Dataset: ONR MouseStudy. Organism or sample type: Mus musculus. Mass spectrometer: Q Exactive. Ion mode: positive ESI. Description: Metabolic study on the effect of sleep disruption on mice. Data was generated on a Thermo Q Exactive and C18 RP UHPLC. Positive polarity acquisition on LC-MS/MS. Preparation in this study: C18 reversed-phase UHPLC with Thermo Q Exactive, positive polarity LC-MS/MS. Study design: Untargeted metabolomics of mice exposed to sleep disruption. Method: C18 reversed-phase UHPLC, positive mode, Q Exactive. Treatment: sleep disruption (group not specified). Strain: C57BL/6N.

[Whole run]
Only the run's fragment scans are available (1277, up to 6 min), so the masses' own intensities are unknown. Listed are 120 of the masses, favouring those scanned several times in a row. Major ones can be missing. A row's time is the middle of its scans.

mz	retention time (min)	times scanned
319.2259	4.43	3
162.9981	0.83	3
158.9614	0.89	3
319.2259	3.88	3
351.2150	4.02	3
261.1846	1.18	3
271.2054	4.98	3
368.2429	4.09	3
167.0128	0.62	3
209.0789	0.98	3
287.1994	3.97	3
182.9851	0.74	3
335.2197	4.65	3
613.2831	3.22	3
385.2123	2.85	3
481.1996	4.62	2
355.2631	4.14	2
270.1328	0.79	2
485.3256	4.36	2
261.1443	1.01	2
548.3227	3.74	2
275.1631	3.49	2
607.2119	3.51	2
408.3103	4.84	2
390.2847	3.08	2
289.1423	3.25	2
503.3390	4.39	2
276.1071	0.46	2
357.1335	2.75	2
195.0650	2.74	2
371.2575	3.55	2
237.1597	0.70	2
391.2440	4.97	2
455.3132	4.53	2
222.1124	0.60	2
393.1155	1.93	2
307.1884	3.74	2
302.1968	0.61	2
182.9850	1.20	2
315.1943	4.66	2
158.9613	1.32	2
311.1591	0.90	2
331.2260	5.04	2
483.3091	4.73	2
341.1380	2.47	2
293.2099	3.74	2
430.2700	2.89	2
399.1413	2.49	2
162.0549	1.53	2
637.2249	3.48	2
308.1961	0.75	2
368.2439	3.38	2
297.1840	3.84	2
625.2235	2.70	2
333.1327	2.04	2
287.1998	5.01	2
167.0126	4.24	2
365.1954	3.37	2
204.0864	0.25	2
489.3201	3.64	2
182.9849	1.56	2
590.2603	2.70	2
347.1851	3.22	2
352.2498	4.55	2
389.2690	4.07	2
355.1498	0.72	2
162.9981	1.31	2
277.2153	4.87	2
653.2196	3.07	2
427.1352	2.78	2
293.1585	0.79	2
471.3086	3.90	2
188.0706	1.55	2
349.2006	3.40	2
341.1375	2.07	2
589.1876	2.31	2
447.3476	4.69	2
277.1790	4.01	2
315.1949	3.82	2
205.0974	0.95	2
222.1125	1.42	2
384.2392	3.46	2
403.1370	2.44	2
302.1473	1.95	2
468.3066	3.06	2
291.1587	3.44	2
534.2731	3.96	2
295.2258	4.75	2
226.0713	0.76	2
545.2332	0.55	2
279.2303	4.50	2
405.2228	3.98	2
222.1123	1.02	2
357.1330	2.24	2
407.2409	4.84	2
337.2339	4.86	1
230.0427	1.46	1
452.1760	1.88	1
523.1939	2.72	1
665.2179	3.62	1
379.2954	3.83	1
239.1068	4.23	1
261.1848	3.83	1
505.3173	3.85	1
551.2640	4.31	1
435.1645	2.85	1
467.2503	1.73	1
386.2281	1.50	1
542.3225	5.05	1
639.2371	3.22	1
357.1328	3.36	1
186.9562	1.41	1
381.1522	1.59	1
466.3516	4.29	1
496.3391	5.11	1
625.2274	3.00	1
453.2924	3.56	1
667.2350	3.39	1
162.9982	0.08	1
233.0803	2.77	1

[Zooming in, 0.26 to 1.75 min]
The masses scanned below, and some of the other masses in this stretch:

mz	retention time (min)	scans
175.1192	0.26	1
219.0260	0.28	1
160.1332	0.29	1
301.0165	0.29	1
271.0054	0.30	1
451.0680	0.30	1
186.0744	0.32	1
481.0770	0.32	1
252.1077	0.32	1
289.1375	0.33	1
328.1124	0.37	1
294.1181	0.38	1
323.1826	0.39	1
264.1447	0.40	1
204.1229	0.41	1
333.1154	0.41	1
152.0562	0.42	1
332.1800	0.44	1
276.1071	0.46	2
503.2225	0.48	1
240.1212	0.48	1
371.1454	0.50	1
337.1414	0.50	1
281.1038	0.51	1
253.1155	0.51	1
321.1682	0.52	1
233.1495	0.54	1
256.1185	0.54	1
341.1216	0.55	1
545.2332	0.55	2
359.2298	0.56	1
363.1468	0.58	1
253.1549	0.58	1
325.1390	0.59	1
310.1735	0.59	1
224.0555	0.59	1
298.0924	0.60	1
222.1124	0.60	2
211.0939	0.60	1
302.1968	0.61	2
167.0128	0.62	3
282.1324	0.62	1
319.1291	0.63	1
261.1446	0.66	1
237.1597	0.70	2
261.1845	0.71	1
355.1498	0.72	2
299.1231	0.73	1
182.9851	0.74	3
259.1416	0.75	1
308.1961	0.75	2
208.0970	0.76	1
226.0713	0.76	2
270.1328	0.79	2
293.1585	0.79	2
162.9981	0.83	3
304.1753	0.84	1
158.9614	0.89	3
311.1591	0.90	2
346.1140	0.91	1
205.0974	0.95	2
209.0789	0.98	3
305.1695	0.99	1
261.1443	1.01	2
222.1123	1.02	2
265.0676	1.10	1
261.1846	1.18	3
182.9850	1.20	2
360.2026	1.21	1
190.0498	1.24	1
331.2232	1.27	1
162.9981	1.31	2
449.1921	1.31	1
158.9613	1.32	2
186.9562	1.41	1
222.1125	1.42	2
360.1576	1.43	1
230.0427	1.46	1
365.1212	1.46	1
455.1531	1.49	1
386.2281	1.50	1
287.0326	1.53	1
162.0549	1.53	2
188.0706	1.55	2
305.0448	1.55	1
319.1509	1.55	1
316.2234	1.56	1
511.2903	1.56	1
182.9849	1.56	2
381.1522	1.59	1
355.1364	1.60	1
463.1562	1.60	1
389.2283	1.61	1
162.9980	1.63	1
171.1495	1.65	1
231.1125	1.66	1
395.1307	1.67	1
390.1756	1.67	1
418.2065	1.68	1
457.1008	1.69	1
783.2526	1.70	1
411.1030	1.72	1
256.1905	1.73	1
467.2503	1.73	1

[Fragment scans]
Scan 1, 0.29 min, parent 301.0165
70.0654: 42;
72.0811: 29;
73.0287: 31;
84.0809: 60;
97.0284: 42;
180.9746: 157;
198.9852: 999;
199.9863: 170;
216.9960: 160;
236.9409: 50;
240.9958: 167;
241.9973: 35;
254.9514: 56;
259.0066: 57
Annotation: Best ion formula, uncertain: C15H9O5S+. May be an in-source fragment. Estimated probability 0.77.
Peak assignments: 259.0066 C13H7O4S+ (loss of C2H2O)

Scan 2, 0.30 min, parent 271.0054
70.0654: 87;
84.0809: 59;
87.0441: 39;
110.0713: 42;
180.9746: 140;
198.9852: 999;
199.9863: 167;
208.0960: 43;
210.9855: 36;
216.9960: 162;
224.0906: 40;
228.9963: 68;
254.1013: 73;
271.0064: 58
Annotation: Fragments with one fitting formula: 70.0654 C4H8N+. Formula candidates: C10H12BrN2O2+, score 0.18.

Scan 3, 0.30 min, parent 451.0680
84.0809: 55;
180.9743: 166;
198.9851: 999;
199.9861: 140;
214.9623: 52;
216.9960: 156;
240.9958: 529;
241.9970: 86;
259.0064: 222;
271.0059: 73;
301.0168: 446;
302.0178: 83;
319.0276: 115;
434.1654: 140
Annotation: Precursor loses C5H8O4 to 319.0276. Fragments with one fitting formula: 84.0809 C5H10N+.

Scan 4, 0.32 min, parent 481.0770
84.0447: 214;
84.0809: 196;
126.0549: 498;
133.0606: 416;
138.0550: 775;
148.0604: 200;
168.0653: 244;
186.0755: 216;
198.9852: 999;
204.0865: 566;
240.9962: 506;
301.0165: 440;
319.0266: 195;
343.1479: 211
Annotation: Precursor loses C6H10O5 to 319.0266, C6H12O6 to 301.0165. Fragments with one fitting formula: 84.0809 C5H10N+, 84.0447 C4H6NO+. Commonly read as 84.0809 (lysine or pipecolate immonium), 84.0447 (glutamate or glutamine fragment), though other structures fit.

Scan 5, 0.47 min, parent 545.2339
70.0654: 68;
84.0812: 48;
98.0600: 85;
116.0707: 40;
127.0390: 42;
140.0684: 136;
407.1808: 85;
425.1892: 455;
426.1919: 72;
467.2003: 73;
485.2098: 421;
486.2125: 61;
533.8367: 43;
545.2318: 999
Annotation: Fragments with one fitting formula: 116.0707 C5H10NO2+, 84.0812 C5H10N+, 70.0654 C4H8N+.

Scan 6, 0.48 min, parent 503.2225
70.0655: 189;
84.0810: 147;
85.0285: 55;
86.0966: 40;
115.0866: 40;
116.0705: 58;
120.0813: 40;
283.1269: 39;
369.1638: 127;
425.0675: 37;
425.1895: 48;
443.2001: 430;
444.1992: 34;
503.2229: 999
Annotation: Precursor loses C2H4O2 to 443.2001. Fragments with one fitting formula: 120.0813 C8H10N+, 116.0705 C5H10NO2+, 115.0866 C5H11N2O+, 86.0966 C5H12N+, 85.0285 C4H5O2+, 84.0810 C5H10N+, 70.0655 C4H8N+. Commonly read as 84.0810 (lysine or pipecolate immonium), 70.0655 (proline immonium), though other structures fit. Formula candidates: C22H35N2O11+, score 0.09.

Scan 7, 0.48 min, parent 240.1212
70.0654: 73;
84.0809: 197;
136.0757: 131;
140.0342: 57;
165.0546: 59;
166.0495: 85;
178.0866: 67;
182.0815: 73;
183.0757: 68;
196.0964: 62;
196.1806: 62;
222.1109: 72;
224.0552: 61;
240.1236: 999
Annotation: Likely formula C12H17NO4 ([M+H]+, ion C12H18NO4+). This scan alone may not settle the call. Estimated probability 0.76.
Peak assignments: 70.0654 C4H8N+ | 84.0809 C5H10N+ | 136.0757 C8H10NO+ | 140.0342 C6H6NO3+ | 165.0546 C9H9O3+ (loss of C3H9NO) | 166.0495 C8H8NO3+ (loss of C4H10O) | 178.0866 C10H12NO2+ (loss of C2H6O2) | 182.0815 C9H12NO3+ (loss of C3H6O) | 196.0964 C10H14NO3+ (loss of C2H4O) | 222.1109 C12H16NO3+ (loss of H2O) | 240.1236 C12H18NO4+ (precursor)

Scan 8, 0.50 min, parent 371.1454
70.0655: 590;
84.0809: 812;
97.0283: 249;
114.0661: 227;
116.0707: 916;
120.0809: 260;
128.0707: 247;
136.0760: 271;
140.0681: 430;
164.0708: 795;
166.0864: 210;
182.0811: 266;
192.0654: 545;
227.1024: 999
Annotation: Best ion formula, uncertain: C16H23N2O8+. Estimated probability 0.50.
Peak assignments: 70.0655 C4H8N+ | 84.0809 C5H10N+ | 97.0283 C5H5O2+ | 116.0707 C5H10NO2+ | 120.0809 C8H10N+ | 128.0707 C6H10NO2+ | 136.0760 C8H10NO+ | 164.0708 C9H10NO2+ | 166.0864 C9H12NO2+ | 182.0811 C9H12NO3+ | 192.0654 C10H10NO3+ | 227.1024 C10H15N2O4+

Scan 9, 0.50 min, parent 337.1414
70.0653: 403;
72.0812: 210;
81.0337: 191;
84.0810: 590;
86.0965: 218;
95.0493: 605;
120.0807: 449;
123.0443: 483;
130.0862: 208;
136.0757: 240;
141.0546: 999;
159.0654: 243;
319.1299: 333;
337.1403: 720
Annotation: Best ion formula, uncertain: C16H21N2O6+. This scan alone may not settle the call. Estimated probability 0.61.
Peak assignments: 70.0653 C4H8N+ | 72.0812 C4H10N+ | 81.0337 C5H5O+ | 84.0810 C5H10N+ | 86.0965 C5H12N+ | 95.0493 C6H7O+ | 120.0807 C8H10N+ | 123.0443 C7H7O2+ | 130.0862 C6H12NO2+ | 136.0757 C8H10NO+ | 141.0546 C7H9O3+ | 159.0654 C7H11O4+ | 319.1299 C16H19N2O5+ (loss of H2O) | 337.1403 C16H21N2O6+ (precursor)

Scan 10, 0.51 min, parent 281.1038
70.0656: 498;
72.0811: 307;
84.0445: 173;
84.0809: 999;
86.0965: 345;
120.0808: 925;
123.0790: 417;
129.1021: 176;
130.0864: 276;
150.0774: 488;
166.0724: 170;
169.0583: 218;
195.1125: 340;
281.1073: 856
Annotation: Fragments with one fitting formula: 120.0808 C8H10N+, 86.0965 C5H12N+, 84.0809 C5H10N+, 84.0445 C4H6NO+, 72.0811 C4H10N+, 70.0656 C4H8N+. Commonly read as 120.0808 (phenylalanine immonium), 86.0965 (leucine or isoleucine immonium), 84.0809 (lysine or pipecolate immonium), though other structures fit.

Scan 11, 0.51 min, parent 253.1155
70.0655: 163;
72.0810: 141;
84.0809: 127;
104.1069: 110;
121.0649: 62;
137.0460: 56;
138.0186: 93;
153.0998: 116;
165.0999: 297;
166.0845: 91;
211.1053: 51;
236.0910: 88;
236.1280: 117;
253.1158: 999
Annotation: Best ion formula, uncertain: C10H18N2NaO4+. This scan alone may not settle the call. Estimated probability 0.69.
Peak assignments: 70.0655 C4H8N+ | 72.0810 C4H10N+ | 84.0809 C5H10N+ | 104.1069 C5H14NO+ | 121.0649 C8H9O+ | 137.0460 C7H7NO2+• | 138.0186 C6H4NO3+ | 153.0998 C6H14N2NaO+ | 165.0999 C7H14N2NaO+ (loss of C3H4O3) | 166.0845 C7H13NNaO2+ (loss of C3H5NO2) | 211.1053 C8H16N2NaO3+ (loss of C2H2O) | 236.0910 C10H15NNaO4+ (loss of NH3) | 253.1158 C10H18N2NaO4+ (precursor)
Ranked candidates for C10H18N2O4 [M+Na]+: N,N'-Diacetyl-lysine, CC(=O)NCCCCC(NC(C)=O)C(=O)O (0.28) | none of these (0.72)

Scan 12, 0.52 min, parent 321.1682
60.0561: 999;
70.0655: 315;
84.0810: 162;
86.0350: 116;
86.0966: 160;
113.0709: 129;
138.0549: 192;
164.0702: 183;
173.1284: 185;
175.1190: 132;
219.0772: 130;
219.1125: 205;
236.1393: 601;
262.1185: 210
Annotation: Fragments with one fitting formula: 113.0709 C5H9N2O+, 86.0966 C5H12N+, 84.0810 C5H10N+, 70.0655 C4H8N+. Commonly read as 86.0966 (leucine or isoleucine immonium), 84.0810 (lysine or pipecolate immonium), 70.0655 (proline immonium), though other structures fit.

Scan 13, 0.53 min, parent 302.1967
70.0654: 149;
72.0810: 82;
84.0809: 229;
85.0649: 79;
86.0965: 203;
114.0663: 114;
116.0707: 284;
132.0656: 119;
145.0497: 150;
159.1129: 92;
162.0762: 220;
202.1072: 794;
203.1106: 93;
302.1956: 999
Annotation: Best ion formula, uncertain: C15H28NO5+. This scan alone may not settle the call. Estimated probability 0.74.
Peak assignments: 70.0654 C4H8N+ | 72.0810 C4H10N+ | 84.0809 C5H10N+ | 85.0649 C5H9O+ | 86.0965 C5H12N+ | 116.0707 C5H10NO2+ | 132.0656 C5H10NO3+ | 145.0497 C6H9O4+ | 162.0762 C6H12NO4+ | 202.1072 C9H16NO4+ | 302.1956 C15H28NO5+ (precursor)
Ranked candidates for C15H27NO5 [M+H]+: CC1(C)CC(OC(=O)CCC(=O)O)CC(C)(C)N1CCO (0.44) | none of these (0.56)

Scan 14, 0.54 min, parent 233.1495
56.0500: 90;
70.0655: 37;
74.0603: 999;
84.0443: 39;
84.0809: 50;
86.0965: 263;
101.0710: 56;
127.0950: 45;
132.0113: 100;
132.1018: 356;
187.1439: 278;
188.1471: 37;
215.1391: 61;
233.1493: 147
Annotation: Likely formula C10H20N2O4 ([M+H]+, ion C10H21N2O4+). Estimated probability 0.97. Class: Carboxylic acids and derivatives.
Peak assignments: 56.0500 C3H6N+ | 74.0603 C3H8NO+ | 84.0809 C5H10N+ | 86.0965 C5H12N+ | 101.0710 C4H9N2O+ | 132.1018 C6H14NO2+ | 187.1439 C9H19N2O2+ (loss of CH2O2) | 215.1391 C10H19N2O3+ (loss of H2O) | 233.1493 C10H21N2O4+ (precursor)

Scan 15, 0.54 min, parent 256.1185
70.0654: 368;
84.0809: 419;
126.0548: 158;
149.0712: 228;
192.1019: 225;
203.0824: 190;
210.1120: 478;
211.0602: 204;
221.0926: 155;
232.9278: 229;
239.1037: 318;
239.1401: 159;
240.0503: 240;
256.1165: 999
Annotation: Best ion formula, uncertain: C12H18NO5+. This scan alone may not settle the call. Estimated probability 0.80.
Peak assignments: 70.0654 C4H8N+ | 84.0809 C5H10N+ | 126.0548 C6H8NO2+ | 192.1019 C11H14NO2+ (loss of CH2O2 + H2O) | 210.1120 C11H16NO3+ (loss of CH2O2) | 211.0602 C10H11O5+ (loss of C2H7N) | 256.1165 C12H18NO5+ (precursor)

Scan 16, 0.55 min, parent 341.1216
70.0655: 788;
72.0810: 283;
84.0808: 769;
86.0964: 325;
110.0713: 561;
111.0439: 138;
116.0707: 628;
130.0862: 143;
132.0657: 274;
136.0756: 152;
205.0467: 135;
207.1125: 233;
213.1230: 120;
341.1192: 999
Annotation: Fragments with one fitting formula: 132.0657 C5H10NO3+, 116.0707 C5H10NO2+, 86.0964 C5H12N+, 84.0808 C5H10N+, 72.0810 C4H10N+, 70.0655 C4H8N+. Commonly read as 86.0964 (leucine or isoleucine immonium), 84.0808 (lysine or pipecolate immonium), 70.0655 (proline immonium), though other structures fit.

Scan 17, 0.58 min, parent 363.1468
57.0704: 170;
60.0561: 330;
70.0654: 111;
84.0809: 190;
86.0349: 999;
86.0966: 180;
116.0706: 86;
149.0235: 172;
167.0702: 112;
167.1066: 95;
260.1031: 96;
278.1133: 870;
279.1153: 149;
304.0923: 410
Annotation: Fragments with one fitting formula: 116.0706 C5H10NO2+, 86.0966 C5H12N+, 84.0809 C5H10N+, 70.0654 C4H8N+, 57.0704 C4H9+. Commonly read as 86.0966 (leucine or isoleucine immonium), 84.0809 (lysine or pipecolate immonium), though other structures fit.

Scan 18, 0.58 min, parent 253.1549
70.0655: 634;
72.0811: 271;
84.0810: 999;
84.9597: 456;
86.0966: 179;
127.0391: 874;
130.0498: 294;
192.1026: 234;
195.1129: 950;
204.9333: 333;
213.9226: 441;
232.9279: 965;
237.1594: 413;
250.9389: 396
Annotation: Tentatively N-(4-aminobutyl)-3-(3,4-dihydroxyphenyl)propanimidic acid, NCCCCNC(=O)CCc1ccc(O)c(O)c1 (C13H20N2O3, [M+H]+). This scan alone may not settle the call. Estimated probability 0.59.
Peak assignments: 70.0655 C4H8N+ | 72.0811 C4H10N+ | 84.0810 C5H10N+ | 86.0966 C5H12N+ | 127.0391 C6H7O3+ | 130.0498 C5H8NO3+ | 192.1026 C11H14NO2+ (loss of C2H7NO) | 195.1129 C10H15N2O2+ (loss of C3H6O)
Ranked candidates for C13H20N2O3 [M+H]+: N-(4-aminobutyl)-3-(3,4-dihydroxyphenyl)propanimidic acid, NCCCCNC(=O)CCc1ccc(O)c(O)c1 (0.59) | none of these (0.41)

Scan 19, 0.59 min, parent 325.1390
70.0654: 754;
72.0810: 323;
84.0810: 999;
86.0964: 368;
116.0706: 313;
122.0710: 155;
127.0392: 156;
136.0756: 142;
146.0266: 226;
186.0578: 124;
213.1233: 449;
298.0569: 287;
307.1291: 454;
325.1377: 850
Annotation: Best ion formula, uncertain: C15H21N2O6+. Estimated probability 0.53.
Peak assignments: 70.0654 C4H8N+ | 72.0810 C4H10N+ | 84.0810 C5H10N+ | 86.0964 C5H12N+ | 116.0706 C5H10NO2+ | 127.0392 C6H7O3+ | 136.0756 C8H10NO+ | 213.1233 C10H17N2O3+ | 307.1291 C15H19N2O5+ (loss of H2O) | 325.1377 C15H21N2O6+ (precursor)

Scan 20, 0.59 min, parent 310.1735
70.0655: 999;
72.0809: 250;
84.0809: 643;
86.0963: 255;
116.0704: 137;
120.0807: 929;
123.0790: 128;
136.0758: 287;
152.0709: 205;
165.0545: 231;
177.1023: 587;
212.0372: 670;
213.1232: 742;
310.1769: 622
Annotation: [M+H]+ of C15H23N3O4; a weak lead is Pro-Pro-Pro, O=C(O)C1CCCN1C(=O)C1CCCN1C(=O)C1CCCN1 or something close to it. Estimated probability 0.58.
Peak assignments: 70.0655 C4H8N+ | 72.0809 C4H10N+ | 84.0809 C5H10N+ | 86.0963 C5H12N+ | 116.0704 C5H10NO2+ | 120.0807 C8H10N+ | 123.0790 C6H9N3+• | 136.0758 C8H10NO+ | 152.0709 C8H10NO2+ | 165.0545 C9H9O3+ | 177.1023 C10H13N2O+ | 213.1232 C10H17N2O3+ (loss of C5H7NO) | 310.1769 C15H24N3O4+ (precursor)

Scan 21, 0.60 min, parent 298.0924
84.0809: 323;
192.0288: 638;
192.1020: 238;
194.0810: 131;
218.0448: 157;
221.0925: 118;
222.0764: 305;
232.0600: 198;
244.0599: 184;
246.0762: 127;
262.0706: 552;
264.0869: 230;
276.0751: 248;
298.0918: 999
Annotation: Likely formula C13H15NO7 ([M+H]+, ion C13H16NO7+). Estimated probability 0.85.
Peak assignments: 84.0809 C5H10N+ | 192.0288 C9H6NO4+ | 192.1020 C11H14NO2+ | 194.0810 C10H12NO3+ | 218.0448 C11H8NO4+ | 222.0764 C11H12NO4+ (loss of C2H4O3) | 232.0600 C12H10NO4+ | 244.0599 C13H10NO4+ (loss of 3 H2O) | 262.0706 C13H12NO5+ (loss of 2 H2O) | 298.0918 C13H16NO7+ (precursor)

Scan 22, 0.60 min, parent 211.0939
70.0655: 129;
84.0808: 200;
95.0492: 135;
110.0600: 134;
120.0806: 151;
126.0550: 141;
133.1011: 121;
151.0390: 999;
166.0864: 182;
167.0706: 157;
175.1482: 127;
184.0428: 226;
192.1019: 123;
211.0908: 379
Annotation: Fragments with one fitting formula: 120.0806 C8H10N+. Commonly read as 120.0806 (phenylalanine immonium), though other structures fit.

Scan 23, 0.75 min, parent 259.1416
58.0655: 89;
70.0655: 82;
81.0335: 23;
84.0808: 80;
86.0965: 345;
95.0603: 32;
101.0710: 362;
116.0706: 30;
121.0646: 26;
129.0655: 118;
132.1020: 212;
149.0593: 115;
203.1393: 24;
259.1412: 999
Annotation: Likely formula C13H20N2O2 ([M+Na]+, ion C13H20N2NaO2+). This ion alone may not settle the call. Estimated probability 0.89.
Peak assignments: 58.0655 C3H8N+ | 70.0655 C4H8N+ | 81.0335 C5H5O+ | 84.0808 C5H10N+ | 86.0965 C5H12N+ | 95.0603 C5H7N2+ | 101.0710 C4H9N2O+ | 116.0706 C5H10NO2+ | 121.0646 C8H9O+ | 129.0655 C5H9N2O2+ | 132.1020 C6H14NO2+ | 149.0593 C9H9O2+ | 203.1393 C12H20NaO+ (loss of CN2O) | 259.1412 C13H20N2NaO2+ (precursor)

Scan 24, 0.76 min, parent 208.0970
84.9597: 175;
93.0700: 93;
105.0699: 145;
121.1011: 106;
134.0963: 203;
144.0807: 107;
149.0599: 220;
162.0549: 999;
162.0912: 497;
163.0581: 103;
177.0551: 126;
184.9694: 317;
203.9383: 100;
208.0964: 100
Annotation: Likely formula C11H13NO3 ([M+H]+, ion C11H14NO3+). Estimated probability 0.79.
Peak assignments: 93.0700 C7H9+ | 105.0699 C8H9+ | 121.1011 C9H13+ (loss of C2HNO3) | 134.0963 C9H12N+ (loss of C2H2O3) | 144.0807 C10H10N+ (loss of CH2O2 + H2O) | 149.0599 C9H9O2+ (loss of C2H5NO) | 162.0549 C9H8NO2+ (loss of C2H6O) | 162.0912 C10H12NO+ (loss of CH2O2) | 177.0551 C10H9O3+ (loss of CH5N) | 208.0964 C11H14NO3+ (precursor)

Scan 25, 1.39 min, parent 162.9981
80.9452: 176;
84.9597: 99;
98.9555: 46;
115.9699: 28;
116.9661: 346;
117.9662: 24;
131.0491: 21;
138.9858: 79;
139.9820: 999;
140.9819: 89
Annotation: Likely inorganic or metal-containing ion. Estimated probability 0.80.

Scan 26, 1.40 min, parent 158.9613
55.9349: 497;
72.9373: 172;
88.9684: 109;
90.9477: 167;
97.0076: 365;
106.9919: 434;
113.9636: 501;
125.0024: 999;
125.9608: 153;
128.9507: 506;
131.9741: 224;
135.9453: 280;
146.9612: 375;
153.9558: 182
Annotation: Likely salt cluster ion. Estimated probability 0.80.

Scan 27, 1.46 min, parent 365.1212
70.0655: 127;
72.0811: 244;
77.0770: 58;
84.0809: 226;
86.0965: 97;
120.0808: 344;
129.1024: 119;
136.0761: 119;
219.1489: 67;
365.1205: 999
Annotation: Fragments with one fitting formula: 120.0808 C8H10N+, 86.0965 C5H12N+, 84.0809 C5H10N+, 72.0811 C4H10N+, 70.0655 C4H8N+. Commonly read as 120.0808 (phenylalanine immonium), 86.0965 (leucine or isoleucine immonium), 84.0809 (lysine or pipecolate immonium), though other structures fit.

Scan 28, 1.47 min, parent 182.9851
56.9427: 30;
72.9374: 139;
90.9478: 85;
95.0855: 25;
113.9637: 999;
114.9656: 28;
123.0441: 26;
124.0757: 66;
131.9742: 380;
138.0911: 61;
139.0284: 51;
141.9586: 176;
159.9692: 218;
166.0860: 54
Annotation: Likely inorganic or metal-containing ion. Estimated probability 0.80.

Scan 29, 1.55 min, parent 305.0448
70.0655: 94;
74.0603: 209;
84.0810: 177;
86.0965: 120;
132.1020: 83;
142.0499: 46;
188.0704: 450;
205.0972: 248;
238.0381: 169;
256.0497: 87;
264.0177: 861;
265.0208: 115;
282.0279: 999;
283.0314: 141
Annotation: Fragments with one fitting formula: 86.0965 C5H12N+, 84.0810 C5H10N+, 74.0603 C3H8NO+, 70.0655 C4H8N+. Commonly read as 84.0810 (lysine or pipecolate immonium), though other structures fit.

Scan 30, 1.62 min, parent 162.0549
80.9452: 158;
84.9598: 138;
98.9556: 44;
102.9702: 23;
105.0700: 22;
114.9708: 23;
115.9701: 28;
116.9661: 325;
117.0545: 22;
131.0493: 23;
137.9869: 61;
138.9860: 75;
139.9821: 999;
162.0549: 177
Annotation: Reads as magnesium adduct ion (MgC3H12N3OS+). Estimated probability 0.56.

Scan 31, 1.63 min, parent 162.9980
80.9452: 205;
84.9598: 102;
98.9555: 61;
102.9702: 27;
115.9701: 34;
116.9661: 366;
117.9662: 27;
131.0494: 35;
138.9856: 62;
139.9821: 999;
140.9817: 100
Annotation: Likely inorganic or metal-containing ion. Estimated probability 0.80.

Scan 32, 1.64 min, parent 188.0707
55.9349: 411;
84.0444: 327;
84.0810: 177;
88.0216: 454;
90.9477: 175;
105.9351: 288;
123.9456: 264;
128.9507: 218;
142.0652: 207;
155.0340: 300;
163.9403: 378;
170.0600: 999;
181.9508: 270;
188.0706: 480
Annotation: Composition C11H10NO2+; not identified further. May be an in-source fragment. Some main peaks are unassigned, so the spectrum may be mixed.

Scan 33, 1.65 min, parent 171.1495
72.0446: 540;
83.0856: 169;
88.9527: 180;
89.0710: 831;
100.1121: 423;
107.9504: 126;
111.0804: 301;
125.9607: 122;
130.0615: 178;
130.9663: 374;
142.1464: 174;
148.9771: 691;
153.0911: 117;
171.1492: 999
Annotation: Likely formula C9H18N2O ([M+H]+, ion C9H19N2O+). Estimated probability 0.83.
Peak assignments: 72.0446 C3H6NO+ (loss of C6H13N) | 83.0856 C6H11+ (loss of C3H8N2O) | 89.0710 C3H9N2O+ (loss of C6H10) | 100.1121 C6H14N+ (loss of C3H5NO) | 111.0804 C7H11O+ (loss of C2H8N2) | 171.1492 C9H19N2O+ (precursor)

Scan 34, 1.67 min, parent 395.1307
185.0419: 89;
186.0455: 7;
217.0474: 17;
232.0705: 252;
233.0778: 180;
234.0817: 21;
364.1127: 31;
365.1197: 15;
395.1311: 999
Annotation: [M+Na]+, C17H24O9, COc1cc(C=CCO)cc(OC)c1OC1OC(CO)C(O)C(O)C1O, Syringin [level 2] Regioisomers cannot be ruled out by MS2.
Peak assignments: 185.0419 C6H10NaO5+ | 217.0474 C10H10NaO4+ | 232.0705 C11H13NaO4+• | 233.0778 C11H14NaO4+ | 364.1127 C16H21NaO8+• | 365.1197 C16H22NaO8+ (loss of CH2O) | 395.1311 C17H24NaO9+ (precursor)

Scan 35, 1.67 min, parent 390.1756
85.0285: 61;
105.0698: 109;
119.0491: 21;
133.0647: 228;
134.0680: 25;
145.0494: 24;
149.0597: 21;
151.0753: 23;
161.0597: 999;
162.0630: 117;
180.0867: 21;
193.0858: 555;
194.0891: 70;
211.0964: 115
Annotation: Elutes with scan 34, and together they fit one molecule, C17H24O9, as [M+Na]+ there and [M+NH4]+ here. Level 2: Syringin | C17H24O9 | [M+NH4]+ | c1c(C=CCO)cc(OC)c(OC2OC(CO)C(O)C(O)C2O)c1OC No standard was run, so an isomer is possible. Compound class: Organic oxygen compounds / Organooxygen compounds.
Peak assignments: 85.0285 C4H5O2+ | 105.0698 C8H9+ | 119.0491 C8H7O+ | 133.0647 C9H9O+ | 145.0494 C6H9O4+ | 149.0597 C9H9O2+ | 151.0753 C9H11O2+ | 161.0597 C10H9O2+ | 193.0858 C11H13O3+ | 211.0964 C11H15O4+

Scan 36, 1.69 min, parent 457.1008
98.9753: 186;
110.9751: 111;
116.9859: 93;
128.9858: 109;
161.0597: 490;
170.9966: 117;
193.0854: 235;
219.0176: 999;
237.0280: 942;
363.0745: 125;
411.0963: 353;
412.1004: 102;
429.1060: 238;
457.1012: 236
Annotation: Reads as calcium adduct ion (CaC18H25O11+). Estimated probability 0.60.

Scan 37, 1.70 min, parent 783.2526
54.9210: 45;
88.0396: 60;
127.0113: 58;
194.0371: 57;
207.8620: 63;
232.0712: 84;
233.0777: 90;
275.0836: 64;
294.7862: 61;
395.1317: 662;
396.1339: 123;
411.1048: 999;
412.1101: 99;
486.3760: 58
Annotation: Best ion formula, uncertain: C34H48KO18+. This ion alone may not settle the call. Estimated probability 0.55.
Peak assignments: 233.0777 C8H18KO5+

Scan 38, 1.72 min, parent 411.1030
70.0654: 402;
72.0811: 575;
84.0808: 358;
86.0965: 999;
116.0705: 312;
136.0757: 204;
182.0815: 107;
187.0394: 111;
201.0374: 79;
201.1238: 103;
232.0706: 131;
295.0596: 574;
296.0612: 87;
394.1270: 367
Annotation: Elutes with scan 34, and the two masses fit one molecule, C17H24O9, as [M+Na]+ there and [M+K]+ here. Without that clue: Fragments with one fitting formula: 116.0705 C5H10NO2+, 86.0965 C5H12N+, 84.0808 C5H10N+, 72.0811 C4H10N+, 70.0654 C4H8N+. Commonly read as 86.0965 (leucine or isoleucine immonium), 84.0808 (lysine or pipecolate immonium), 70.0654 (proline immonium), though other structures fit.

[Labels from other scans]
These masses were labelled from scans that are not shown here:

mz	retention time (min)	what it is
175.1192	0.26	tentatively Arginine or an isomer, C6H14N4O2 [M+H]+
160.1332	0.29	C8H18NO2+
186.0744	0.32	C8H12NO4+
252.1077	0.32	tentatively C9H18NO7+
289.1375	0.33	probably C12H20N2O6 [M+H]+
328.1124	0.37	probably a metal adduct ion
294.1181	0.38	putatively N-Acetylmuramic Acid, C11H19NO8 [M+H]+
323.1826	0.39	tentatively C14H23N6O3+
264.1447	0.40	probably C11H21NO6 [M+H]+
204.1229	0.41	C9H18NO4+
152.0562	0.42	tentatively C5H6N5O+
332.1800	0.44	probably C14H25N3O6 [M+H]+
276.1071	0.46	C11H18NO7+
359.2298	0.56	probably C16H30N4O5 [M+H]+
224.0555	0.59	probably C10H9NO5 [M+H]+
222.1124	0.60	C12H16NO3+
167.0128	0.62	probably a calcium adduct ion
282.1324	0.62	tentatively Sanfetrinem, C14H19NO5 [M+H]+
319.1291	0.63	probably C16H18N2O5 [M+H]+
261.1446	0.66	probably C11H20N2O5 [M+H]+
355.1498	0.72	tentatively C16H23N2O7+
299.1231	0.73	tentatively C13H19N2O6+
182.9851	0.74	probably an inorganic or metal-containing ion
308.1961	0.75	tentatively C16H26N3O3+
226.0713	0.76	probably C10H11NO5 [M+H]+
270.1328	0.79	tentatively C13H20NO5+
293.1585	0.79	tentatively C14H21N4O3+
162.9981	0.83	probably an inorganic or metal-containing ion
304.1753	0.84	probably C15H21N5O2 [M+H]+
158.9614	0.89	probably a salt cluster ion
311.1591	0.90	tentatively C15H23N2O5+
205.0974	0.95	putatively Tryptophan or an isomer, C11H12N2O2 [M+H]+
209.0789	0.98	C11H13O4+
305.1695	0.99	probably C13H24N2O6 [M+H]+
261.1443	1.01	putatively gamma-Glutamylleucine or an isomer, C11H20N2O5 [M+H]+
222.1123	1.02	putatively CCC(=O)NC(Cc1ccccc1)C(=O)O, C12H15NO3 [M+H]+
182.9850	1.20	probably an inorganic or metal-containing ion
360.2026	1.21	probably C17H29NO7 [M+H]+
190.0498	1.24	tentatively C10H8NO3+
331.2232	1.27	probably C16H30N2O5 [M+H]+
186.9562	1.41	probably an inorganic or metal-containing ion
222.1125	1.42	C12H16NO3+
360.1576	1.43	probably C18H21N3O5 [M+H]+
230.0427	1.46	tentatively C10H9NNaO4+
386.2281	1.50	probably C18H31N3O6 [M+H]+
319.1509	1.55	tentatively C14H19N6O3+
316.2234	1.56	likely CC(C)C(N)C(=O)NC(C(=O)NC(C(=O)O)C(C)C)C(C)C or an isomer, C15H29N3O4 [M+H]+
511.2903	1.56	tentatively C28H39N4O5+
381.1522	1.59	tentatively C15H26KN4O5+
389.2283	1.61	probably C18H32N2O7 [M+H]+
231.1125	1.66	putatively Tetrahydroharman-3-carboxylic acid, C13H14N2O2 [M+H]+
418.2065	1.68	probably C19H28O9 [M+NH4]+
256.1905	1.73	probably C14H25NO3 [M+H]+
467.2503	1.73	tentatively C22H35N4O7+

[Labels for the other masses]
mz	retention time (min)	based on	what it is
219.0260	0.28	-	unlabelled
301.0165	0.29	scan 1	tentatively C15H9O5S+
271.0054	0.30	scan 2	unlabelled
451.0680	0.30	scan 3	unlabelled
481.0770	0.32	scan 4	unlabelled
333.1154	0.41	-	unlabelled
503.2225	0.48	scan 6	unlabelled
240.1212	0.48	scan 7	probably C12H17NO4 [M+H]+
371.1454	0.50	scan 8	tentatively C16H23N2O8+
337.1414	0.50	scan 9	tentatively C16H21N2O6+
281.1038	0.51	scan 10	unlabelled
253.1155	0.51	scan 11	tentatively C10H18N2NaO4+
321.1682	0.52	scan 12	unlabelled
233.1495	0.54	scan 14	probably C10H20N2O4 [M+H]+
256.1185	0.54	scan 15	tentatively C12H18NO5+
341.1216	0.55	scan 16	unlabelled
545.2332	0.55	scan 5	unlabelled
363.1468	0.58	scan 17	unlabelled
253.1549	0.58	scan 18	tentatively N-(4-aminobutyl)-3-(3,4-dihydroxyphenyl)propanimidic acid, C13H20N2O3 [M+H]+
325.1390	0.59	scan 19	tentatively C15H21N2O6+
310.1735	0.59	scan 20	tentatively Pro-Pro-Pro or an isomer, C15H23N3O4 [M+H]+
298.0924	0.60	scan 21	probably C13H15NO7 [M+H]+
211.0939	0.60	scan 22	unlabelled
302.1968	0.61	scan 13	tentatively C15H28NO5+
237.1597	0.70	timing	probably [M+H]+ of the molecule that gives 259.1416 (C13H20N2O2)
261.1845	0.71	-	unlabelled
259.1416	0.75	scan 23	probably C13H20N2O2 [M+Na]+
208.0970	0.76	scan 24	probably C11H13NO3 [M+H]+
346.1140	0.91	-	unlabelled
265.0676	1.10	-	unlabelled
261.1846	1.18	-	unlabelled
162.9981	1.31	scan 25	probably an inorganic or metal-containing ion
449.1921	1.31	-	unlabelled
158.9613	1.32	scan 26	probably a salt cluster ion
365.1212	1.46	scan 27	unlabelled
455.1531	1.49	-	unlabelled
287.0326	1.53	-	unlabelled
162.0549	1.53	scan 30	probably a magnesium adduct ion
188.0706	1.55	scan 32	probably C11H10NO2+ (the spectrum may be mixed)
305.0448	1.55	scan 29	unlabelled
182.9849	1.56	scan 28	probably an inorganic or metal-containing ion
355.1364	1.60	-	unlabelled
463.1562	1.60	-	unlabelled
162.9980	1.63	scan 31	probably an inorganic or metal-containing ion
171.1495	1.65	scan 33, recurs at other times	probably C9H18N2O [M+H]+ (perhaps background, or a peak's tail)
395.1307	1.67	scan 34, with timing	probably [M+Na]+ of the molecule that gives 390.1756 (putatively Syringin or an isomer)
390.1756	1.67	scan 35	putatively Syringin or an isomer, C17H24O9 [M+NH4]+
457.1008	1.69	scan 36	probably a calcium adduct ion
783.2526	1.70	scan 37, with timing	probably [2M+K]+ of the molecule that gives 390.1756 (putatively Syringin or an isomer)
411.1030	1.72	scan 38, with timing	probably [M+K]+ of the molecule that gives 390.1756 (putatively Syringin or an isomer)

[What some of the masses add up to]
- At 0.75 min, 2 masses probably come from one molecule, C13H20N2O2: 259.1416 [M+Na]+ and 237.1597 [M+H]+.
- At 1.67 min, 4 masses probably come from one molecule, putatively Syringin or an isomer (C17H24O9): 390.1756 [M+NH4]+, 395.1307 [M+Na]+, 411.1030 [M+K]+ and 783.2526 [2M+K]+.